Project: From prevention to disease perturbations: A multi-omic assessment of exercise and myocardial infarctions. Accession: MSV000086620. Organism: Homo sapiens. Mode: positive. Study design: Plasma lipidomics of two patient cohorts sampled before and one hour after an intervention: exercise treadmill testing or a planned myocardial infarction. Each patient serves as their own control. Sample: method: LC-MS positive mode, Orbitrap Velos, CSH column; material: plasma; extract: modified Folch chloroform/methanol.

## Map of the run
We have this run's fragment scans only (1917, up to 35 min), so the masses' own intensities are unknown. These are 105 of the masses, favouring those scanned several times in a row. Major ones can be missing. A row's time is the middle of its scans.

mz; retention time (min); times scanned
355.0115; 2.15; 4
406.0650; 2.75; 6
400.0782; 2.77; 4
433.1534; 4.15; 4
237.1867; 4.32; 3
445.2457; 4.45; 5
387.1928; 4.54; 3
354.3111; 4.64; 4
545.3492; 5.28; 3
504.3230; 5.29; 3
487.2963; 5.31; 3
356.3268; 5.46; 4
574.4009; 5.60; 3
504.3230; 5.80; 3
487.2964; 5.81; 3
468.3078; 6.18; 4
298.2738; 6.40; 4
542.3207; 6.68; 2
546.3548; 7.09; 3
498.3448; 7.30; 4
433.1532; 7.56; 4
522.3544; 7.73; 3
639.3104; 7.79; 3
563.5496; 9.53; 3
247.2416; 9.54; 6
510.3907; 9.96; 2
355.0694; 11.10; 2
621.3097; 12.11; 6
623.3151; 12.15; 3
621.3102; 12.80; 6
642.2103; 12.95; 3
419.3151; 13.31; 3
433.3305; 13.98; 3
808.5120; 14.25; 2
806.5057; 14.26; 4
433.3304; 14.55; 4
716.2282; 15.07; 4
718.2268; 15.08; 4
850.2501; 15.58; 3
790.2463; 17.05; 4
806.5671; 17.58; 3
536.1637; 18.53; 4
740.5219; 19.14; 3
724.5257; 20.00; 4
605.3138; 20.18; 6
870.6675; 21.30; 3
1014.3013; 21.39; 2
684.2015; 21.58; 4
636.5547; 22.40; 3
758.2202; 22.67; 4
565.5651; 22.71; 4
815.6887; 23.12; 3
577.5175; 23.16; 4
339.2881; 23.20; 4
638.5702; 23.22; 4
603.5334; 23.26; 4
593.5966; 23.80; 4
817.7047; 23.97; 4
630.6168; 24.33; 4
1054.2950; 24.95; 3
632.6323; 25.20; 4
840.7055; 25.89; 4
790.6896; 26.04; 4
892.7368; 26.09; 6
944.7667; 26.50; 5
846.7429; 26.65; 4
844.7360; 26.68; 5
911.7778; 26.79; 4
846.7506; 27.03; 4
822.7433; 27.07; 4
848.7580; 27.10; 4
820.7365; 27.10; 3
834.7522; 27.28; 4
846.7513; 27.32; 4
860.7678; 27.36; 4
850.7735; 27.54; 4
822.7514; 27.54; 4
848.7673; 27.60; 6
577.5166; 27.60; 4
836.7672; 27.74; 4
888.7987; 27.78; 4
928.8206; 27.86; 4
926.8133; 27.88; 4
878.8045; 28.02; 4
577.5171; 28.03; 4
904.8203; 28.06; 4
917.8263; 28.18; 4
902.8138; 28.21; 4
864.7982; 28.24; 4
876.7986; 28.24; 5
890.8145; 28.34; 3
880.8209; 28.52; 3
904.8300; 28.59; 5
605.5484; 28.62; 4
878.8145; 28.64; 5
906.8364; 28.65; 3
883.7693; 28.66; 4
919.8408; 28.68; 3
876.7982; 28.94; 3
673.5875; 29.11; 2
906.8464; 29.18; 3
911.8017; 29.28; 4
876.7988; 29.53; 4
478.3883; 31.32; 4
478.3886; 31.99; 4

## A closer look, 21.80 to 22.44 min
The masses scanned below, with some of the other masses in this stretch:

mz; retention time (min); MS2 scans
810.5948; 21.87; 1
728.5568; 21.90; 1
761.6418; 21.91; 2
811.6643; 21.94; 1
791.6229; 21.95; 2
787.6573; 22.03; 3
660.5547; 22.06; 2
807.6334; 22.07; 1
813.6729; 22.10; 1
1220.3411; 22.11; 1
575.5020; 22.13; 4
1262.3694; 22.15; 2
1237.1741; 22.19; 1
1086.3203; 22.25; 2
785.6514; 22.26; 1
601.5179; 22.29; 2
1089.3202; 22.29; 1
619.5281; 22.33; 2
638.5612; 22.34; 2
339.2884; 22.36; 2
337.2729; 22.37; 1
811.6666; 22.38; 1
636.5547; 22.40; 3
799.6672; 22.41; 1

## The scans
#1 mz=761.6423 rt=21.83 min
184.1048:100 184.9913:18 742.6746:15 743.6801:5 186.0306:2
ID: Ion formula probably C43H88N2O6P+. What was isolated is the M+2 isotope of that ion.

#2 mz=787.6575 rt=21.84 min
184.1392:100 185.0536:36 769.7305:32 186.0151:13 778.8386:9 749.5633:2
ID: Ion formula probably C45H90N2O6P+. What was isolated is the M+2 isotope of that ion.

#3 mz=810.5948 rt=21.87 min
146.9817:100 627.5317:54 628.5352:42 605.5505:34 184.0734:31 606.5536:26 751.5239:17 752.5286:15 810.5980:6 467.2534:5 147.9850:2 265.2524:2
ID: Ion formula C44H86NNaO8P+; adduct and structure open. Class: Glycerophospholipids.
Peak assignments:
m/z 810.5980 C44H86NNaO8P+ (precursor)
m/z 751.5239 C41H77NaO8P+ (C3H9N lost)
m/z 467.2534 C23H41NaO6P+
m/z 146.9817 C2H5NaO4P+

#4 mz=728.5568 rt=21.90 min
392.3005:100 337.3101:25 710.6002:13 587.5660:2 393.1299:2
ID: Ion formula probably C41H79NO7P+.

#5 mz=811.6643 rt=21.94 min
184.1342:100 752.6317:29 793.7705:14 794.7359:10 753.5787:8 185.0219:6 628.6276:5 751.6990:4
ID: Tentatively the lipid SM 42:3;O2 (C47H91N2O6P, [M+H]+). This scan alone may not settle the call.
Peak assignments:
m/z 752.6317 C45H87NO5P+ (C2H5NO lost)
m/z 185.0219 C4H10O6P+
m/z 184.1342 C10H18NO2+

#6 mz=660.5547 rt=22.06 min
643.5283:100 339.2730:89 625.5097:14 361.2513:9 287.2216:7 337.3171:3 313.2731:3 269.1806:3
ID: Ion formula probably C41H74NO5+.

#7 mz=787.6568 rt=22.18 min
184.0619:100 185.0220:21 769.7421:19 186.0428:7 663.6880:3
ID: Ion formula probably C45H90N2O6P+. What was isolated is the M+2 isotope of that ion.

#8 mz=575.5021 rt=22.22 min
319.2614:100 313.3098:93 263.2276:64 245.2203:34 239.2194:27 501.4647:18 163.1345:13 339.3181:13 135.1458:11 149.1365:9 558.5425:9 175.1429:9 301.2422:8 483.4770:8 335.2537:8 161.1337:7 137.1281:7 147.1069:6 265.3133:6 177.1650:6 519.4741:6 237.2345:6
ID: Ion formula C37H67O4+; adduct and structure open.

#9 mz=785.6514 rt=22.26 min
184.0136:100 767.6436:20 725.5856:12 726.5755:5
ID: Likely the lipid SM 40:2;O2 (C45H89N2O6P, [M+H]+).
Peak assignments:
m/z 767.6436 C45H88N2O5P+ (H2O lost)
m/z 725.5856 C43H82O6P+ (C2H8N2 lost)

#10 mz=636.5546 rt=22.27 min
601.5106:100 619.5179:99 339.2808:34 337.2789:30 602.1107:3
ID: Ion formula probably C39H74NO5+. This scan alone may not settle the call.

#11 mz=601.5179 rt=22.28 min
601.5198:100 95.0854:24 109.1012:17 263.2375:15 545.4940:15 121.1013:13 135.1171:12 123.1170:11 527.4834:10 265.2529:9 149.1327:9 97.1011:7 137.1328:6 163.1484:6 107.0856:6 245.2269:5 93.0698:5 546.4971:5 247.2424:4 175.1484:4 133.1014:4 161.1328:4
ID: Ion formula probably C39H69O4+.
Peak assignments:
m/z 601.5198 C39H69O4+ (precursor)
m/z 545.4940 C36H65O3+ (C3H4O lost)
m/z 527.4834 C36H63O2+ (C3H6O2 lost)
m/z 265.2529 C18H33O+
m/z 263.2375 C18H31O+
m/z 247.2424 C18H31+
m/z 245.2269 C18H29+
m/z 175.1484 C13H19+
m/z 163.1484 C12H19+
m/z 161.1328 C12H17+
m/z 149.1327 C11H17+
m/z 137.1328 C10H17+
m/z 135.1171 C10H15+
m/z 133.1014 C10H13+
m/z 123.1170 C9H15+
m/z 121.1013 C9H13+
m/z 109.1012 C8H13+
m/z 107.0856 C8H11+
m/z 97.1011 C7H13+
m/z 95.0854 C7H11+
m/z 93.0698 C7H9+

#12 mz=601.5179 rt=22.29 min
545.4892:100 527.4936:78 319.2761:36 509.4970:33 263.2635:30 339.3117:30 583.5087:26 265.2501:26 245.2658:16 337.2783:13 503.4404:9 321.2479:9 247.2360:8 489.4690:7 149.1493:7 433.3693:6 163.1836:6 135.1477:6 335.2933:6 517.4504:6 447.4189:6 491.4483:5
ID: Ion formula probably C39H69O4+. This scan alone may not settle the call.

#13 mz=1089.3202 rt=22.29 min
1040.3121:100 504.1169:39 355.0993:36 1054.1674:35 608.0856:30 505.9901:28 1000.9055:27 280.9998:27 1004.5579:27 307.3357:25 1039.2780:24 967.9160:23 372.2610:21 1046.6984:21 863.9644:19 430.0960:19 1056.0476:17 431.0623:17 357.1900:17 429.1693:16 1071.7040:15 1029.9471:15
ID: Ion formula probably C54H57O24+.

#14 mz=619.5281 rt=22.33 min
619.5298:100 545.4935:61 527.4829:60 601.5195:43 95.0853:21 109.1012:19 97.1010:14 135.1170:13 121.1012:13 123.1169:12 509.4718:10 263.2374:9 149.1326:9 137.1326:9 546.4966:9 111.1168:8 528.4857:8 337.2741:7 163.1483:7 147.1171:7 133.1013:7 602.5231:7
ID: C39H71O5+; most likely C39H70O5 as [M+H]+. No structure assigned.
Peak assignments:
m/z 619.5298 C39H71O5+ (precursor)
m/z 601.5195 C39H69O4+ (H2O lost)
m/z 545.4935 C36H65O3+ (C3H6O2 lost)
m/z 527.4829 C36H63O2+ (C3H8O3 lost)
m/z 509.4718 C36H61O+
m/z 337.2741 C21H37O3+
m/z 263.2374 C18H31O+
m/z 163.1483 C12H19+
m/z 149.1326 C11H17+
m/z 147.1171 C11H15+
m/z 137.1326 C10H17+
m/z 135.1170 C10H15+
m/z 133.1013 C10H13+
m/z 123.1169 C9H15+
m/z 121.1012 C9H13+
m/z 111.1168 C8H15+
m/z 109.1012 C8H13+
m/z 97.1010 C7H13+
m/z 95.0853 C7H11+

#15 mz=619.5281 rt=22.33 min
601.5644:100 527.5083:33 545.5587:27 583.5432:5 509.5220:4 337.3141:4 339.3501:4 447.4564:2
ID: Ion formula probably C39H71O5+. This scan alone may not settle the call. Much of the strong signal is not assigned to this ion.

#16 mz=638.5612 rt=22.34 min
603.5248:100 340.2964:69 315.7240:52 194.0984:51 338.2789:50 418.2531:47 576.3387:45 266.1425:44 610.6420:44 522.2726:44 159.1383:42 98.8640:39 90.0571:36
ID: Ion formula probably C39H74NO5+. What was isolated is the M+2 isotope of that ion.

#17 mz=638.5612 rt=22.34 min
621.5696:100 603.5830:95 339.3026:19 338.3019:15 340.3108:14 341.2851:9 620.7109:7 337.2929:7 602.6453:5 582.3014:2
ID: Ion formula probably C39H74NO5+. What was isolated is the M+2 isotope of that ion.

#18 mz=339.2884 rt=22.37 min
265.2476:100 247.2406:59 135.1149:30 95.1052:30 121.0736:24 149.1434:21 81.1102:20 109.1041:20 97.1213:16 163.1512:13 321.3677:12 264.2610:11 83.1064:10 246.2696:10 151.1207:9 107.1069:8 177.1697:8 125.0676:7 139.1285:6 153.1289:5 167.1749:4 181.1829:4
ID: Ion formula probably C21H39O3+. Much of the strong signal is not assigned to this ion.

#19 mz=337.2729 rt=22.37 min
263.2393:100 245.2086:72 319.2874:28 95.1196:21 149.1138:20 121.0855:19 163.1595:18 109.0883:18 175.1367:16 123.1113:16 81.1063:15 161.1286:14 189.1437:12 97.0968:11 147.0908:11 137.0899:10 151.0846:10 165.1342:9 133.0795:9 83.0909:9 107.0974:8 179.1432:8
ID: Ion formula probably C21H37O3+. Much of the strong signal is not assigned to this ion.

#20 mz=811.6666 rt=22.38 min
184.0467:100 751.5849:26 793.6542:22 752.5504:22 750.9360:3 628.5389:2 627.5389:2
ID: Ion formula probably C47H92N2O6P+. This scan alone may not settle the call.

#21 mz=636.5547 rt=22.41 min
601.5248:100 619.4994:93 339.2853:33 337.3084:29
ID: Elutes with scan 14, and together they fit one molecule, C39H70O5, as [M+H]+ there and [M+NH4]+ here. That would make the ion C39H74NO5+.

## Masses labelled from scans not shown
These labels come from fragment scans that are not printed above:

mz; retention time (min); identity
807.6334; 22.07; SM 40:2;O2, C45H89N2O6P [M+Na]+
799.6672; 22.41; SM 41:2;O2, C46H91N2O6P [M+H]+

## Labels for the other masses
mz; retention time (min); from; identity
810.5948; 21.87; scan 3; C44H86NNaO8P+
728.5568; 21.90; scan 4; tentatively C41H79NO7P+
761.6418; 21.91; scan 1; perhaps an isotope peak of C43H88N2O6P+
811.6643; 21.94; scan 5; tentatively SM 42:3;O2, C47H91N2O6P [M+H]+
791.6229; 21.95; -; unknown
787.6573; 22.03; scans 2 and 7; perhaps an isotope peak of C45H90N2O6P+
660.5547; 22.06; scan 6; tentatively C41H74NO5+
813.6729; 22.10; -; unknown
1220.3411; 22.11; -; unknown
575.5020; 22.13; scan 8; probably C37H67O4+
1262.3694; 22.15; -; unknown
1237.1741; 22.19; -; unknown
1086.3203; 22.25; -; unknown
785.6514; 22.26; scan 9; likely SM 40:2;O2, C45H89N2O6P [M+H]+
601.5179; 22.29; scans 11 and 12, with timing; probably [M+H-H2O]+ of the molecule that gives 619.5281 (C39H70O5)
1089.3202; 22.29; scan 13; tentatively C54H57O24+
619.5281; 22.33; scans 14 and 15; probably C39H70O5 [M+H]+
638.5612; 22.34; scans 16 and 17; perhaps an isotope peak of C39H74NO5+
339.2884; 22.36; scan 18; tentatively C21H39O3+ (the spectrum may be mixed)
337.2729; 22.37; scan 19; tentatively C21H37O3+ (the spectrum may be mixed)
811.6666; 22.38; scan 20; tentatively C47H92N2O6P+
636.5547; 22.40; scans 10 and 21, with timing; probably [M+NH4]+ of the molecule that gives 619.5281 (C39H70O5)

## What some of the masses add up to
- At 22.33 min, 3 masses probably come from one molecule, C39H70O5: 619.5281 [M+H]+, 636.5547 [M+NH4]+ and 601.5179 [M+H-H2O]+.